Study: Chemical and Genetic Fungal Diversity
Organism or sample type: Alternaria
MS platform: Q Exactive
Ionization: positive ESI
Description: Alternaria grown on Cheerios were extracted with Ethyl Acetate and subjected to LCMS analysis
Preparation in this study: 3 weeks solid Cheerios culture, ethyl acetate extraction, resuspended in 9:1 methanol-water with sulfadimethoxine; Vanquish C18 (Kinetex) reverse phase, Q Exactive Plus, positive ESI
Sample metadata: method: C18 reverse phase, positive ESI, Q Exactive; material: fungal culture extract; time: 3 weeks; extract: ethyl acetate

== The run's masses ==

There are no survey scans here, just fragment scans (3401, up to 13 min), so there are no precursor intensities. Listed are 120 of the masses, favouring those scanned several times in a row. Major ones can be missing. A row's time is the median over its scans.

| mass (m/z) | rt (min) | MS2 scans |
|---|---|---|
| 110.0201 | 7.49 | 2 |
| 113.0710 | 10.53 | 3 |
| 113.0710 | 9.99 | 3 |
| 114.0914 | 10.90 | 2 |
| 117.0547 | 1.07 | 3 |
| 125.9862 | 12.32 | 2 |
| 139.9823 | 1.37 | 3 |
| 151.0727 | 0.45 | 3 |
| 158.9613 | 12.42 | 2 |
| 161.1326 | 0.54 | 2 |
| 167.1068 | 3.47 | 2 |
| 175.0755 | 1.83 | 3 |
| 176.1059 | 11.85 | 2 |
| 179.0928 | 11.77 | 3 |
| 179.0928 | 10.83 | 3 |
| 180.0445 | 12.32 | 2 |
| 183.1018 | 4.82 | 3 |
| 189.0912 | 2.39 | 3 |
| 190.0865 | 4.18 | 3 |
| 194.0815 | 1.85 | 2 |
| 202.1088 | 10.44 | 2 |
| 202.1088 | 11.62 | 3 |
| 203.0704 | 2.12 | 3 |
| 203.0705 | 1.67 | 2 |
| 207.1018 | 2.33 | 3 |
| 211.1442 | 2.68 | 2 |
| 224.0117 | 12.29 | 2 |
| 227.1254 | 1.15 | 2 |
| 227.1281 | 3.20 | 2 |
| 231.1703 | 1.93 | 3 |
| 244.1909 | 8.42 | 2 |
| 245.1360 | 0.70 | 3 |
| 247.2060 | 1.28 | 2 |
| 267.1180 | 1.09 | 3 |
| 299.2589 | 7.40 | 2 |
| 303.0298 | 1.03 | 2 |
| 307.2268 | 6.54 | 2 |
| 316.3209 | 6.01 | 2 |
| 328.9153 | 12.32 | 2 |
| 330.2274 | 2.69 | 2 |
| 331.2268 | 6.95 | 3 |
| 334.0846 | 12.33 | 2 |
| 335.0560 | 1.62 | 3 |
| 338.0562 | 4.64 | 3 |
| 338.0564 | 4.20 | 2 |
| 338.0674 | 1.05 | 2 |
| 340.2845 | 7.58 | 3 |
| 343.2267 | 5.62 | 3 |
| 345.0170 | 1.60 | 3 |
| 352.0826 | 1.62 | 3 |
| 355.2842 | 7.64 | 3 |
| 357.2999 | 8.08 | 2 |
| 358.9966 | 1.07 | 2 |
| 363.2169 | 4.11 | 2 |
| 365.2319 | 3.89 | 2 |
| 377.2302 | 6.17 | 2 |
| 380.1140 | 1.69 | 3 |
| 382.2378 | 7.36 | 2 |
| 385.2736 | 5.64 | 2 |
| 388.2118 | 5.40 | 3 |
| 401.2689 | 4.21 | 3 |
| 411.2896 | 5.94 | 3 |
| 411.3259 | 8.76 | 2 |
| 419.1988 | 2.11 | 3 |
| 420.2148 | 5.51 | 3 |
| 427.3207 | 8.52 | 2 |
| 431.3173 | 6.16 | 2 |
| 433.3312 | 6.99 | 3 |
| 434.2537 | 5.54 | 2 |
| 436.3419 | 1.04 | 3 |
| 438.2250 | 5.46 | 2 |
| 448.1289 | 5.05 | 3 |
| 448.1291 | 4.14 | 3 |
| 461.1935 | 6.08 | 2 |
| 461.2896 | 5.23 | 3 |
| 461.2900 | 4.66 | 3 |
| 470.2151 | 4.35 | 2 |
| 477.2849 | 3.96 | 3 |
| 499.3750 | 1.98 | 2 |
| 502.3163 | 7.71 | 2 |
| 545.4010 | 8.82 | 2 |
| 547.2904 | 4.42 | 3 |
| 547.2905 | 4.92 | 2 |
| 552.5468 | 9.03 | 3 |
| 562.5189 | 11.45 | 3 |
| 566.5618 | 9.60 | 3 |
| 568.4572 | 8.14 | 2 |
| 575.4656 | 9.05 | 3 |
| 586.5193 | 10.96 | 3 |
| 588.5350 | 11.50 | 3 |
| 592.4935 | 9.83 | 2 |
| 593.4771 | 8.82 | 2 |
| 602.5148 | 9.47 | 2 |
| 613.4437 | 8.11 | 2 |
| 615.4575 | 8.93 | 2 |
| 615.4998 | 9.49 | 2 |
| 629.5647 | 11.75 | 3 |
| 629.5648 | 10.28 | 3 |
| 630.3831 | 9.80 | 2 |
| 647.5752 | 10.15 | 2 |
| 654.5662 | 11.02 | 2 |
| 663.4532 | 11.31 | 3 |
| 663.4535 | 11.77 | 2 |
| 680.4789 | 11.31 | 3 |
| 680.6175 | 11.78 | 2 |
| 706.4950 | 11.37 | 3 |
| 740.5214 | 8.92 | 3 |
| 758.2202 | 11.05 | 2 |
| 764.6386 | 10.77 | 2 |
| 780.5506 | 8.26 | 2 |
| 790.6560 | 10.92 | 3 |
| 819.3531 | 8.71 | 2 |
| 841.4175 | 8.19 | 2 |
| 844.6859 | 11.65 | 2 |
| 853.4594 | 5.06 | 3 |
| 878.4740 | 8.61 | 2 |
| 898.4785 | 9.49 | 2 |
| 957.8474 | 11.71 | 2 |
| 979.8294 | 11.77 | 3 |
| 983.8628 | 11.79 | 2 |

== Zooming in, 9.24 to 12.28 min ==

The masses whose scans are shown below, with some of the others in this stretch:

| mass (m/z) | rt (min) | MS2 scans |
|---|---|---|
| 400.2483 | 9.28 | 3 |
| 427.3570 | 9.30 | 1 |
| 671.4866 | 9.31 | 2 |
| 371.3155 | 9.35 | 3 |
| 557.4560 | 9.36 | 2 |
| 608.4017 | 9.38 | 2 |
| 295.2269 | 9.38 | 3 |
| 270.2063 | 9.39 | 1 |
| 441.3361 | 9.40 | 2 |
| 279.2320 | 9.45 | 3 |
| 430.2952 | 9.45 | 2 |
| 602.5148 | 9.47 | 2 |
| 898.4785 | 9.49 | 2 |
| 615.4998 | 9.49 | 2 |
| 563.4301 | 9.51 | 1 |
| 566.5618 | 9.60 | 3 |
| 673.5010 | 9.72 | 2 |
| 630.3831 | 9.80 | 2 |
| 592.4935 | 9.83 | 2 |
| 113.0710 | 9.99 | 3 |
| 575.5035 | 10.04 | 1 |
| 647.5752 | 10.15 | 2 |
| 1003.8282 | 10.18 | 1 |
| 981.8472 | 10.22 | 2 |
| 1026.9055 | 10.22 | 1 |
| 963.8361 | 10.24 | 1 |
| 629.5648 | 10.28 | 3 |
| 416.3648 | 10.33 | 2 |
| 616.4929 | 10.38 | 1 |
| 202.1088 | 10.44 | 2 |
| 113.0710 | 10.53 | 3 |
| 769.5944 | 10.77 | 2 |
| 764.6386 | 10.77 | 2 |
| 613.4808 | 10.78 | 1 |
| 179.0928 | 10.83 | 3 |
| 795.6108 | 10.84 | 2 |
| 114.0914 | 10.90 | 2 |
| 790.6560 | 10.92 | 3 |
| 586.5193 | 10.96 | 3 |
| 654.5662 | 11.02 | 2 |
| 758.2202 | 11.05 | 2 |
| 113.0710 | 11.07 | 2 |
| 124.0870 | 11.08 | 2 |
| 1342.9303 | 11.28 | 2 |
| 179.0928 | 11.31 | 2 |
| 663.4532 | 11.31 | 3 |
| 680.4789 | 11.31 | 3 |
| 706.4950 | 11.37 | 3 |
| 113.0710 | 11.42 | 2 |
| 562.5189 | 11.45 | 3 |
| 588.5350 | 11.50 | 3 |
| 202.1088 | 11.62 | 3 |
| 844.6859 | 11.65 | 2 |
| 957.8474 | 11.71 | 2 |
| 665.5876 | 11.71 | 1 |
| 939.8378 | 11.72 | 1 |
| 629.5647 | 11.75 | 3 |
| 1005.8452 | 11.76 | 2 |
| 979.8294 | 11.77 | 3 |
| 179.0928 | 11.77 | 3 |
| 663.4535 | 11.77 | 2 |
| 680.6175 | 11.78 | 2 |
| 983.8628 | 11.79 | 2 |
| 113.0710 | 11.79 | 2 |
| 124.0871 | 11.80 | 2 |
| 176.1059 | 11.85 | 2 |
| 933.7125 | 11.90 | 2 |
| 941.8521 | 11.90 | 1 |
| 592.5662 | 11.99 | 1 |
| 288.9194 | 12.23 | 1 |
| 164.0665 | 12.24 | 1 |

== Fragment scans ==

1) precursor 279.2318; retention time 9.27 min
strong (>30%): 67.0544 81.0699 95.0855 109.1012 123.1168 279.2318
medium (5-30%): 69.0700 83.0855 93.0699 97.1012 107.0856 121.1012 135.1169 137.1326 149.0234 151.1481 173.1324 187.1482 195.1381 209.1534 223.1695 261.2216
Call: Composition C18H31O2+; not identified further. Likely class: Fatty Acyls.
Assigned peaks:
- 279.2318 C18H31O2+ (precursor)
- 261.2216 C18H29O+ (loss of H2O)
- 223.1695 C14H23O2+ (loss of C4H8)
- 209.1534 C13H21O2+ (loss of C5H10)
- 195.1381 C12H19O2+ (loss of C6H12)
- 151.1481 C11H19+ (loss of C7H12O2)
- 137.1326 C10H17+ (loss of C8H14O2)
- 135.1169 C10H15+ (loss of C8H16O2)
- 123.1168 C9H15+ (loss of C9H16O2)
- 109.1012 C8H13+ (loss of C10H18O2)
- 107.0856 C8H11+ (loss of C10H20O2)
- 97.1012 C7H13+ (loss of C11H18O2)
- 95.0855 C7H11+ (loss of C11H20O2)
- 93.0699 C7H9+ (loss of C11H22O2)
- 83.0855 C6H11+ (loss of C12H20O2)
- 81.0699 C6H9+ (loss of C12H22O2)
- 69.0700 C5H9+
- 67.0544 C5H7+

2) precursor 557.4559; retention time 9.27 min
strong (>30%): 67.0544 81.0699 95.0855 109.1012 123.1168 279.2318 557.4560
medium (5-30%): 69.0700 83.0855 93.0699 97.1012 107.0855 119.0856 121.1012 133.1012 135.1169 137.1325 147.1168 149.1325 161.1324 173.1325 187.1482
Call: Composition C36H61O4+; not identified further. Likely class: Fatty Acyls.
Assigned peaks:
- 557.4560 C36H61O4+ (precursor)
- 279.2318 C18H31O2+
- 187.1482 C14H19+
- 173.1325 C13H17+
- 161.1324 C12H17+
- 149.1325 C11H17+
- 147.1168 C11H15+
- 137.1325 C10H17+
- 135.1169 C10H15+
- 133.1012 C10H13+
- 123.1168 C9H15+
- 119.0856 C9H11+
- 109.1012 C8H13+
- 107.0855 C8H11+
- 97.1012 C7H13+
- 95.0855 C7H11+
- 93.0699 C7H9+
- 83.0855 C6H11+
- 81.0699 C6H9+
- 69.0700 C5H9+
- 67.0544 C5H7+

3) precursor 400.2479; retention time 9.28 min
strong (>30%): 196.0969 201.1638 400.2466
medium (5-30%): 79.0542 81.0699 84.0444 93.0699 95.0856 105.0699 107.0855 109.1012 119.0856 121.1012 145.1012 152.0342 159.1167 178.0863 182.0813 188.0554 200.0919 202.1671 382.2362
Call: C24H33NO4, seen as [M+H]+. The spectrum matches Altersetin, CC=CC=CC1C=CC2CC(C)CCC2C1(C)C(O)=C1C(=O)C(C(C)O)N=C1O (MSI level 2). The isomer CC=CC=CC1C=CC2CC(C)CCC2C1(C)C(=O)c1c(O)[nH]c(C(C)O)c1O fits about as well.
Assigned peaks:
- 400.2466 C24H34NO4+ (precursor)
- 201.1638 C15H21+ (loss of C9H13NO4)
- 196.0969 C10H14NO3+
- 182.0813 C9H12NO3+
- 178.0863 C10H12NO2+
- 159.1167 C12H15+
- 152.0342 C7H6NO3+
- 145.1012 C11H13+
- 119.0856 C9H11+
- 109.1012 C8H13+
- 107.0855 C8H11+
- 105.0699 C8H9+
- 95.0856 C7H11+
- 93.0699 C7H9+
- 84.0444 C4H6NO+
- 81.0699 C6H9+
- 79.0542 C6H7+

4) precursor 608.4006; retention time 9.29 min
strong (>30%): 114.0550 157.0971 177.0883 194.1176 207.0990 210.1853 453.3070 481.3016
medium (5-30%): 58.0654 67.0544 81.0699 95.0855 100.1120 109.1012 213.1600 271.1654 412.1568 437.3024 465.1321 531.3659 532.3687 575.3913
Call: C31H54N5O7+; most likely C31H53N5O7 as [M+H]+. No structure assigned. Likely class: Peptidomimetics.
Assigned peaks:
- 531.3659 C30H49N3O5+•
- 481.3016 C24H41N4O6+ (loss of C7H13NO)
- 453.3070 C23H41N4O5+ (loss of C8H13NO2)
- 437.3024 C24H41N2O5+ (loss of C7H13N3O2)
- 271.1654 C13H23N2O4+
- 213.1600 C11H21N2O2+
- 210.1853 C13H24NO+
- 194.1176 C11H16NO2+
- 157.0971 C7H13N2O2+
- 114.0550 C5H8NO2+
- 109.1012 C8H13+
- 100.1120 C6H14N+
- 95.0855 C7H11+
- 81.0699 C6H9+
- 67.0544 C5H7+
- 58.0654 C3H8N+

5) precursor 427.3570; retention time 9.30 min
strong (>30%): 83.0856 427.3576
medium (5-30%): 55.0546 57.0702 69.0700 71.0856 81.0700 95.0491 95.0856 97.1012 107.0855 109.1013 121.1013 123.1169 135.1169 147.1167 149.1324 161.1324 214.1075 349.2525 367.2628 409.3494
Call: C29H47O2+; most likely C29H46O2 as [M+H]+. No structure assigned. Likely class: Steroids and steroid derivatives.
Assigned peaks:
- 427.3576 C29H47O2+ (precursor)
- 161.1324 C12H17+
- 149.1324 C11H17+
- 147.1167 C11H15+
- 135.1169 C10H15+
- 123.1169 C9H15+
- 109.1013 C8H13+
- 107.0855 C8H11+
- 97.1012 C7H13+
- 95.0856 C7H11+
- 95.0491 C6H7O+
- 83.0856 C6H11+
- 81.0700 C6H9+
- 71.0856 C5H11+
- 69.0700 C5H9+
- 57.0702 C4H9+
- 55.0546 C4H7+
Structure candidates for C29H46O2 [M+H]+, most likely first:
- 6-Hydroxystigmasta-4,22-dien-3-one, CCC(C=CC(C)C1CCC2C3CC(O)C4=CC(=O)CCC4(C)C3CCC12C)C(C)C 10%
- 7-Oxostigmasterol, CCC(C=CC(C)C1CCC2C3C(=O)C=C4CC(O)CCC4(C)C3CCC12C)C(C)C 10%
- CCC(C=CC(C)C1CCC2C3CC(=O)C4CC5OC5CC4(C)C3CCC12C)C(C)C 7%
- CCC(C=CC(C)C1CCC2C3CC=C4CC(O)CC(=O)C4(C)C3CCC12C)C(C)C 4%
- other 69%

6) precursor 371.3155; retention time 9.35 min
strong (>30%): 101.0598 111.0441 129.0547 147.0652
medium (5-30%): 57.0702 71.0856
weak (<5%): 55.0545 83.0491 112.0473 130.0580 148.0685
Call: Di(2-ethylhexyl) adipate, C22H42O4, [M+H]+, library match (level 2). SMILES CCC(CCCC)COC(=O)CCCCC(=O)OCC(CC)CCCC. (Lipids and lipid-like molecules > Fatty Acyls).
Assigned peaks:
- 147.0652 C6H11O4+
- 129.0547 C6H9O3+
- 111.0441 C6H7O2+
- 101.0598 C5H9O2+
- 83.0491 C5H7O+
- 71.0856 C5H11+
- 57.0702 C4H9+ (piece *CCCC)
- 55.0545 C4H7+

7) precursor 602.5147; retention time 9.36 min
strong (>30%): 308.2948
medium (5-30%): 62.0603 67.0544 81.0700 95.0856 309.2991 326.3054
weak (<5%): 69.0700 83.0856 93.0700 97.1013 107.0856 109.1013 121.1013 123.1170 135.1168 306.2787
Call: Best ion formula, uncertain: C38H68NO4+.
Assigned peaks:
- 326.3054 C20H40NO2+
- 308.2948 C20H38NO+
- 109.1013 C8H13+
- 95.0856 C7H11+
- 81.0700 C6H9+
- 69.0700 C5H9+
- 67.0544 C5H7+
- 62.0603 C2H8NO+

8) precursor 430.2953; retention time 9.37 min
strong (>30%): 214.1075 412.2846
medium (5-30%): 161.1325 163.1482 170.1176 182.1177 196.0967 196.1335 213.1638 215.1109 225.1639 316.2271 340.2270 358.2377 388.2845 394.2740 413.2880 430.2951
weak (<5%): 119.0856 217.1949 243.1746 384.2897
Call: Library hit: CCC(C)c1c(O)c(C(=O)C2C3C(C)CC(C)CC3C=CC2C2(C)OC2C)c(O)n1C; C26H39NO4; [M+H]+.
Assigned peaks:
- 430.2951 C26H40NO4+ (precursor)
- 412.2846 C26H38NO3+ (loss of H2O)
- 394.2740 C26H36NO2+ (loss of 2 H2O)
- 388.2845 C24H38NO3+ (loss of C2H2O)
- 384.2897 C25H38NO2+ (loss of CH2O2)
- 358.2377 C22H32NO3+ (piece *C1C=CC2CC(C)CC(C)C2C1C(=O)c1c(O)c(C(C)CC)n(C)c1O)
- 340.2270 C22H30NO2+ (loss of C4H10O2)
- 316.2271 C20H30NO2+ (loss of C6H10O2)
- 243.1746 C17H23O+ (loss of C9H17NO3)
- 225.1639 C17H21+
- 217.1949 C16H25+
- 214.1075 C10H16NO4+
- 213.1638 C16H21+
- 196.1335 C11H18NO2+
- 196.0967 C10H14NO3+ (piece *C(=O)c1c(O)c(C(C)CC)n(C)c1O)
- 182.1177 C10H16NO2+
- 170.1176 C9H16NO2+ (piece *c1c(O)c(C(C)CC)n(C)c1O)
- 163.1482 C12H19+
- 161.1325 C12H17+
- 119.0856 C9H11+

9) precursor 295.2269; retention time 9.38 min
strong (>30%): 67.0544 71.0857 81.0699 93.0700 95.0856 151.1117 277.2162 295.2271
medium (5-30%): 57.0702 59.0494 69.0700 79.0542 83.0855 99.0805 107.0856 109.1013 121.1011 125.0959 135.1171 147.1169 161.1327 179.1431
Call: Composition C18H31O3+; not identified further.
Assigned peaks:
- 295.2271 C18H31O3+ (precursor)
- 277.2162 C18H29O2+ (loss of H2O)
- 179.1431 C12H19O+ (loss of C6H12O2)
- 161.1327 C12H17+ (loss of C6H14O3)
- 151.1117 C10H15O+ (loss of C8H16O2)
- 147.1169 C11H15+ (loss of C7H16O3)
- 135.1171 C10H15+ (loss of C8H16O3)
- 125.0959 C8H13O+ (loss of C10H18O2)
- 109.1013 C8H13+ (loss of C10H18O3)
- 107.0856 C8H11+ (loss of C10H20O3)
- 99.0805 C6H11O+ (loss of C12H20O2)
- 95.0856 C7H11+
- 93.0700 C7H9+
- 83.0855 C6H11+
- 81.0699 C6H9+
- 79.0542 C6H7+
- 71.0857 C5H11+
- 69.0700 C5H9+
- 67.0544 C5H7+
- 59.0494 C3H7O+
- 57.0702 C4H9+

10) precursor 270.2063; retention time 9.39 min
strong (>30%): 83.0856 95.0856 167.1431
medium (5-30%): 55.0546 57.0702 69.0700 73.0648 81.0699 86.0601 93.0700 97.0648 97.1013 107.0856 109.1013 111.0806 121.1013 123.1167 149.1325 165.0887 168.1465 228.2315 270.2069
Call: Composition C15H28NO3+; not identified further.
Assigned peaks:
- 270.2069 C15H28NO3+ (precursor)
- 167.1431 C11H19O+ (loss of C4H9NO2)
- 149.1325 C11H17+ (loss of C4H11NO3)
- 123.1167 C9H15+ (loss of C6H13NO3)
- 111.0806 C7H11O+ (loss of C8H17NO2)
- 109.1013 C8H13+ (loss of C7H15NO3)
- 107.0856 C8H11+ (loss of C7H17NO3)
- 97.1013 C7H13+ (loss of C8H15NO3)
- 97.0648 C6H9O+ (loss of C9H19NO2)
- 95.0856 C7H11+ (loss of C8H17NO3)
- 93.0700 C7H9+ (loss of C8H19NO3)
- 86.0601 C4H8NO+ (loss of C11H20O2)
- 83.0856 C6H11+ (loss of C9H17NO3)
- 81.0699 C6H9+ (loss of C9H19NO3)
- 73.0648 C4H9O+ (loss of C11H19NO2)
- 69.0700 C5H9+
- 57.0702 C4H9+
- 55.0546 C4H7+

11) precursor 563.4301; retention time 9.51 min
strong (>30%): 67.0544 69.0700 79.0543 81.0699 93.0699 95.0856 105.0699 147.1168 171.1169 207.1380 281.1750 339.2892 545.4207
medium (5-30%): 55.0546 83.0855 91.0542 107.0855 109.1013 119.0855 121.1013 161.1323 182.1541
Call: Best ion formula, uncertain: C34H59O6+.
Assigned peaks:
- 545.4207 C34H57O5+ (loss of H2O)
- 339.2892 C21H39O3+
- 281.1750 C16H25O4+
- 207.1380 C13H19O2+
- 171.1169 C13H15+
- 161.1323 C12H17+
- 147.1168 C11H15+
- 119.0855 C9H11+
- 109.1013 C8H13+
- 107.0855 C8H11+
- 105.0699 C8H9+
- 95.0856 C7H11+
- 93.0699 C7H9+
- 91.0542 C7H7+
- 83.0855 C6H11+
- 81.0699 C6H9+
- 79.0543 C6H7+
- 69.0700 C5H9+
- 67.0544 C5H7+
- 55.0546 C4H7+

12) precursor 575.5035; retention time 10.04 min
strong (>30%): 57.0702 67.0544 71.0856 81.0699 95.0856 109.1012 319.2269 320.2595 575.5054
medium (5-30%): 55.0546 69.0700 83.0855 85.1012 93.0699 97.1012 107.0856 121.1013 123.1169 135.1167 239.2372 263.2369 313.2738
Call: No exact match. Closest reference: DG 34:1 ([M+H-H2O]+ 577.5190), shifted by -2.0157 (-H2). Ion formula C37H67O4+. The scaffold is a hypothesis.
Assigned peaks:
- 575.5054 C37H67O4+ (precursor)
- 263.2369 C18H31O+
- 239.2372 C16H31O+
- 135.1167 C10H15+
- 123.1169 C9H15+
- 109.1012 C8H13+
- 107.0856 C8H11+
- 97.1012 C7H13+
- 95.0856 C7H11+
- 93.0699 C7H9+
- 85.1012 C6H13+
- 83.0855 C6H11+
- 81.0699 C6H9+
- 71.0856 C5H11+
- 69.0700 C5H9+
- 67.0544 C5H7+
- 57.0702 C4H9+
- 55.0546 C4H7+

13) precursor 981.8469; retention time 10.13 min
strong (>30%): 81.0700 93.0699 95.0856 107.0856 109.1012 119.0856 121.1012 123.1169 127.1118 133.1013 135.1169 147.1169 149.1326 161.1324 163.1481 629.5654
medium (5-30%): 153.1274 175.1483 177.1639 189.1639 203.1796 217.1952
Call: Best ion formula, uncertain: C63H113O7+. This ion alone may not settle the call.
Assigned peaks:
- 217.1952 C16H25+
- 203.1796 C15H23+
- 189.1639 C14H21+
- 177.1639 C13H21+
- 175.1483 C13H19+
- 163.1481 C12H19+
- 161.1324 C12H17+
- 153.1274 C10H17O+
- 149.1326 C11H17+
- 147.1169 C11H15+
- 135.1169 C10H15+
- 133.1013 C10H13+
- 127.1118 C8H15O+
- 123.1169 C9H15+
- 119.0856 C9H11+
- 109.1012 C8H13+
- 107.0856 C8H11+
- 95.0856 C7H11+
- 93.0699 C7H9+
- 81.0700 C6H9+

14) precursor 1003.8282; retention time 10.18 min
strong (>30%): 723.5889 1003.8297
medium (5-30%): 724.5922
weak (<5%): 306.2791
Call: Best ion formula, uncertain: C63H112NaO7+.
Assigned peaks:
- 1003.8297 C63H112NaO7+ (precursor)
- 723.5889 C45H80NaO5+

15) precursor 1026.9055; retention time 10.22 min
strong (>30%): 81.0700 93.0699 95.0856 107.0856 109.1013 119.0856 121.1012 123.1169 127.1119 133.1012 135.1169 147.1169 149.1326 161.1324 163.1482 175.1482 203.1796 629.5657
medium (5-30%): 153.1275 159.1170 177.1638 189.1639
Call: Fragments with one fitting formula: 163.1482 C12H19+, 161.1324 C12H17+, 159.1170 C12H15+, 153.1275 C10H17O+, 149.1326 C11H17+, 147.1169 C11H15+, 135.1169 C10H15+, 133.1012 C10H13+, 127.1119 C8H15O+, 123.1169 C9H15+, 119.0856 C9H11+, 109.1013 C8H13+, 107.0856 C8H11+, 95.0856 C7H11+, 93.0699 C7H9+, 81.0700 C6H9+.

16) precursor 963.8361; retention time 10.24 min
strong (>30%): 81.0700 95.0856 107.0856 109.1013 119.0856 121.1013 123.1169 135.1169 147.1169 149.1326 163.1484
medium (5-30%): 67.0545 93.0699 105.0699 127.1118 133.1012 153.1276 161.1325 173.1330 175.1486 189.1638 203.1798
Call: Fragments with one fitting formula: 173.1330 C13H17+, 163.1484 C12H19+, 161.1325 C12H17+, 153.1276 C10H17O+, 149.1326 C11H17+, 147.1169 C11H15+, 135.1169 C10H15+, 133.1012 C10H13+, 127.1118 C8H15O+, 123.1169 C9H15+, 119.0856 C9H11+, 109.1013 C8H13+, 107.0856 C8H11+, 105.0699 C8H9+, 95.0856 C7H11+, 93.0699 C7H9+, 81.0700 C6H9+, 67.0545 C5H7+.

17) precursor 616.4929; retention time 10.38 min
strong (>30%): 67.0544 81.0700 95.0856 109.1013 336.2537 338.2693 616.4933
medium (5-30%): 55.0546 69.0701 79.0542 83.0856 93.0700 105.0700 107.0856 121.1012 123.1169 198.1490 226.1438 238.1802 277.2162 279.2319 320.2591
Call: Best ion formula, uncertain: C38H66NO5+.
Assigned peaks:
- 616.4933 C38H66NO5+ (precursor)
- 338.2693 C20H36NO3+
- 336.2537 C20H34NO3+
- 320.2591 C20H34NO2+
- 279.2319 C18H31O2+
- 277.2162 C18H29O2+
- 238.1802 C14H24NO2+
- 226.1438 C12H20NO3+
- 198.1490 C11H20NO2+
- 123.1169 C9H15+
- 109.1013 C8H13+
- 107.0856 C8H11+
- 105.0700 C8H9+
- 95.0856 C7H11+
- 93.0700 C7H9+
- 83.0856 C6H11+
- 81.0700 C6H9+
- 79.0542 C6H7+
- 69.0701 C5H9+
- 67.0544 C5H7+
- 55.0546 C4H7+

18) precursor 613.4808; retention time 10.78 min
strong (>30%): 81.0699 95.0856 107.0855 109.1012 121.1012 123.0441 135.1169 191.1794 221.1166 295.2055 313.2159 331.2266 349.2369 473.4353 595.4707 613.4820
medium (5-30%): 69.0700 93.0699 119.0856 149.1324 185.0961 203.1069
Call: Composition C37H66NaO5+; not identified further. This ion alone may not settle the call.
Assigned peaks:
- 613.4820 C37H66NaO5+ (precursor)
- 595.4707 C37H64NaO4+ (loss of H2O)
- 473.4353 C32H57O2+ (loss of C5H9NaO3)
- 349.2369 C21H33O4+
- 331.2266 C21H31O3+
- 313.2159 C21H29O2+
- 295.2055 C21H27O+
- 221.1166 C13H17O3+
- 203.1069 C13H15O2+
- 191.1794 C14H23+
- 185.0961 C13H13O+
- 149.1324 C11H17+
- 135.1169 C10H15+
- 123.0441 C7H7O2+
- 119.0856 C9H11+
- 109.1012 C8H13+
- 107.0855 C8H11+
- 95.0856 C7H11+
- 93.0699 C7H9+
- 81.0699 C6H9+
- 69.0700 C5H9+

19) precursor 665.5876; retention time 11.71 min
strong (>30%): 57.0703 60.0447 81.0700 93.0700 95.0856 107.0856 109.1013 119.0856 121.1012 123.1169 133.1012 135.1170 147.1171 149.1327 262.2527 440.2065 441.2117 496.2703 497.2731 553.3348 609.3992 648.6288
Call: Best ion formula, uncertain: C45H77O3+.
Assigned peaks:
- 149.1327 C11H17+
- 147.1171 C11H15+
- 135.1170 C10H15+
- 133.1012 C10H13+
- 123.1169 C9H15+
- 119.0856 C9H11+
- 109.1013 C8H13+
- 107.0856 C8H11+
- 95.0856 C7H11+
- 93.0700 C7H9+
- 81.0700 C6H9+
- 57.0703 C4H9+

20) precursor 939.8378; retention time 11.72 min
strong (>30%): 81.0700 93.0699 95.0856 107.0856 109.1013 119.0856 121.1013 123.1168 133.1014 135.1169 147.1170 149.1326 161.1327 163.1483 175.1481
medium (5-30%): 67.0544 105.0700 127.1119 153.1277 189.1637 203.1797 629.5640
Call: Best ion formula, uncertain: C61H111O6+.
Assigned peaks:
- 203.1797 C15H23+
- 189.1637 C14H21+
- 175.1481 C13H19+
- 163.1483 C12H19+
- 161.1327 C12H17+
- 153.1277 C10H17O+
- 149.1326 C11H17+
- 147.1170 C11H15+
- 135.1169 C10H15+
- 133.1014 C10H13+
- 127.1119 C8H15O+
- 123.1168 C9H15+
- 119.0856 C9H11+
- 109.1013 C8H13+
- 107.0856 C8H11+
- 105.0700 C8H9+
- 95.0856 C7H11+
- 93.0699 C7H9+
- 81.0700 C6H9+
- 67.0544 C5H7+

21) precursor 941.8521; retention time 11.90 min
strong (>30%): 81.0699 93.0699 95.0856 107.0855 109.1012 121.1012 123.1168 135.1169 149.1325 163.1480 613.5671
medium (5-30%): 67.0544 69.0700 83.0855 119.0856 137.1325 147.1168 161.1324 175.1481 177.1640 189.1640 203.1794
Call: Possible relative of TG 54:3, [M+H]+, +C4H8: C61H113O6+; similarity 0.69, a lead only. Fragments with one fitting formula: 163.1480 C12H19+, 161.1324 C12H17+, 149.1325 C11H17+, 147.1168 C11H15+, 137.1325 C10H17+, 135.1169 C10H15+, 123.1168 C9H15+, 119.0856 C9H11+, 109.1012 C8H13+, 107.0855 C8H11+, 95.0856 C7H11+, 93.0699 C7H9+, 83.0855 C6H11+, 81.0699 C6H9+, 69.0700 C5H9+, 67.0544 C5H7+.

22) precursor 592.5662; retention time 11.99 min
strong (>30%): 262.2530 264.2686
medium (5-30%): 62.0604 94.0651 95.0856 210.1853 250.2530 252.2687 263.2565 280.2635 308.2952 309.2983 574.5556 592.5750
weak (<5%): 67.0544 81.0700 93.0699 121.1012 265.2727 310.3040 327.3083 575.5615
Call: Level 3: Cer 38:2;O2 | C38H73NO3 | [M+H]+.
Assigned peaks:
- 574.5556 C38H72NO2+ (loss of H2O)
- 308.2952 C20H38NO+
- 280.2635 C18H34NO+
- 264.2686 C18H34N+
- 262.2530 C18H32N+
- 252.2687 C17H34N+
- 250.2530 C17H32N+
- 210.1853 C13H24NO+
- 95.0856 C7H11+
- 94.0651 C6H8N+
- 81.0700 C6H9+
- 67.0544 C5H7+
- 62.0604 C2H8NO+

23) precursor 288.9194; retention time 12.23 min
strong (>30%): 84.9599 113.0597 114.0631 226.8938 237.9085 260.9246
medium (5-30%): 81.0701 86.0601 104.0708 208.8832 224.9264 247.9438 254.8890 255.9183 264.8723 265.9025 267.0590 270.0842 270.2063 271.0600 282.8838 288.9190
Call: Reads as inorganic or metal-containing ion.

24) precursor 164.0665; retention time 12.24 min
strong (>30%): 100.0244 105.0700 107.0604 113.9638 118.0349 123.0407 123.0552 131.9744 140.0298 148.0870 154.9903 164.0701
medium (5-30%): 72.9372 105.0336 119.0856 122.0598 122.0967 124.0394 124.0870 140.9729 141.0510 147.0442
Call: Fragments with one fitting formula: 119.0856 C9H11+, 105.0700 C8H9+.

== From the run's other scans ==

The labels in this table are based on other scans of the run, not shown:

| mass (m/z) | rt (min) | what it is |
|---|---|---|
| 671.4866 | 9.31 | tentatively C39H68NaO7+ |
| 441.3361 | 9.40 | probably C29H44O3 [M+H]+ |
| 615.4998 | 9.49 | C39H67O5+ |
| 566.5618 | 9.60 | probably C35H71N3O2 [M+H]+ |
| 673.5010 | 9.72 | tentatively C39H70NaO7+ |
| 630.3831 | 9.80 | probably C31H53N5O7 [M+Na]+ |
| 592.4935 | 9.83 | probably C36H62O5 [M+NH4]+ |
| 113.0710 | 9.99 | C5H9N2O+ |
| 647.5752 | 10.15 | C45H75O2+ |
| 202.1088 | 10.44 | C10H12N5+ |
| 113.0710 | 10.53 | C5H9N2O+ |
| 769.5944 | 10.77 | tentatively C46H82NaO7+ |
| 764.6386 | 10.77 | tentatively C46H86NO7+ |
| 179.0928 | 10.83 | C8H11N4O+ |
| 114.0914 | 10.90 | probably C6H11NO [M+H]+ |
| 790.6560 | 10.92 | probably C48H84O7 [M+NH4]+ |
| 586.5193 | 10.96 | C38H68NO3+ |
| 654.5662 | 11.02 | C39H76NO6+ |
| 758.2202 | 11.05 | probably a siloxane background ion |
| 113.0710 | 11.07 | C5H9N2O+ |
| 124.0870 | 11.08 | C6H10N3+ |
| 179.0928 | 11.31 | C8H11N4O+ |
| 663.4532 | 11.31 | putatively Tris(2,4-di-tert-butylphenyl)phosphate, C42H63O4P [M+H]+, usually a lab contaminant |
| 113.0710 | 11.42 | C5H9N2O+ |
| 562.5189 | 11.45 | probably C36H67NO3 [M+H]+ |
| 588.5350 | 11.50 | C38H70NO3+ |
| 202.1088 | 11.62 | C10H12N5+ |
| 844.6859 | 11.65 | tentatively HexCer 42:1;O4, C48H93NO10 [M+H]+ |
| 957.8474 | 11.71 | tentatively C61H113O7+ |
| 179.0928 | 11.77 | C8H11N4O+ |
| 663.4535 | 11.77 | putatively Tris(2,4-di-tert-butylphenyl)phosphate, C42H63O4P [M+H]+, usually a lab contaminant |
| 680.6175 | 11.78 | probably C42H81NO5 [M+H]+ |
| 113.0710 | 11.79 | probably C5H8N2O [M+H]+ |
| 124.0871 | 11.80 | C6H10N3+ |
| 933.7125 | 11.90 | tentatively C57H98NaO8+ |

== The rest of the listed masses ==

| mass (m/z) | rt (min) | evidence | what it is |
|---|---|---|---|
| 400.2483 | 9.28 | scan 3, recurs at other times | putatively Altersetin or an isomer, C24H33NO4 [M+H]+ (perhaps background, or a peak's tail) |
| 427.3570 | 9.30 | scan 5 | probably C29H46O2 [M+H]+ |
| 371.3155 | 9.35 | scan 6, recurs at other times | putatively Di(2-ethylhexyl) adipate, C22H42O4 [M+H]+, usually a lab contaminant (perhaps background, or a peak's tail) |
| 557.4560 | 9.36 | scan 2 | C36H61O4+ |
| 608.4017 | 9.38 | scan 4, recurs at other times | probably C31H53N5O7 [M+H]+ (perhaps background, or a peak's tail) |
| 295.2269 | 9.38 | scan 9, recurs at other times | C18H31O3+ (perhaps background, or a peak's tail) |
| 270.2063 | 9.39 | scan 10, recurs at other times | C15H28NO3+ (perhaps background, or a peak's tail) |
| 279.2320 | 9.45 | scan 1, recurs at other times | C18H31O2+ (perhaps background, or a peak's tail) |
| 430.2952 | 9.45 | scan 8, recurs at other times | putatively CCC(C)c1c(O)c(C(=O)C2C3C(C)CC(C)CC3C=CC2C2(C)OC2C)c(O)n1C, C26H39NO4 [M+H]+ (perhaps background, or a peak's tail) |
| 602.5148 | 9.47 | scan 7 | tentatively C38H68NO4+ |
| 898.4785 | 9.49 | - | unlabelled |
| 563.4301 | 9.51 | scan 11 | tentatively C34H59O6+ |
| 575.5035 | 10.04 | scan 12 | C37H67O4+ |
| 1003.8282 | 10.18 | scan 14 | tentatively C63H112NaO7+ |
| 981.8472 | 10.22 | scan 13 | tentatively C63H113O7+ |
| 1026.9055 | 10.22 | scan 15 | unlabelled |
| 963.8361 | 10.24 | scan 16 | unlabelled |
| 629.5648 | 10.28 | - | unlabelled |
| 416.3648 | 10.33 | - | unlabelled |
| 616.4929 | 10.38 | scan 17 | tentatively C38H66NO5+ |
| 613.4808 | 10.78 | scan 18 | probably C37H66NaO5+ |
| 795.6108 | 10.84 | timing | probably [M+Na]+ of the molecule that gives 790.6560 (C48H84O7) |
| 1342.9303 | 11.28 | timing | probably [2M+NH4]+ of the molecule that gives 663.4532 (putatively Tris(2,4-di-tert-butylphenyl)phosphate), usually a lab contaminant |
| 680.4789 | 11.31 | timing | probably [M+NH4]+ of the molecule that gives 663.4532 (putatively Tris(2,4-di-tert-butylphenyl)phosphate), usually a lab contaminant |
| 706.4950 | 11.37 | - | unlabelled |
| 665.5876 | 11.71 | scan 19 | tentatively C45H77O3+ |
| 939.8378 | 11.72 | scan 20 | tentatively C61H111O6+ |
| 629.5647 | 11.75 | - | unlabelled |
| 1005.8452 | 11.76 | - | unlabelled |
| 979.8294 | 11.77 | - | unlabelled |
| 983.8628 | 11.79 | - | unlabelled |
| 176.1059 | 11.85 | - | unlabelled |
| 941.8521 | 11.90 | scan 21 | unlabelled |
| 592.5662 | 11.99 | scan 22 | Cer 38:2;O2, C38H73NO3 [M+H]+ |
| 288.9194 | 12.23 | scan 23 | probably an inorganic or metal-containing ion |
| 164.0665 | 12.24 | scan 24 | unlabelled |

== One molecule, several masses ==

- At 10.92 min, 2 masses probably come from one molecule, C48H84O7: 790.6560 [M+NH4]+ and 795.6108 [M+Na]+.
- At 11.31 min, 3 masses probably come from one molecule, putatively Tris(2,4-di-tert-butylphenyl)phosphate (C42H63O4P), usually a lab contaminant: 663.4532 [M+H]+, 680.4789 [M+NH4]+ and 1342.9303 [2M+NH4]+.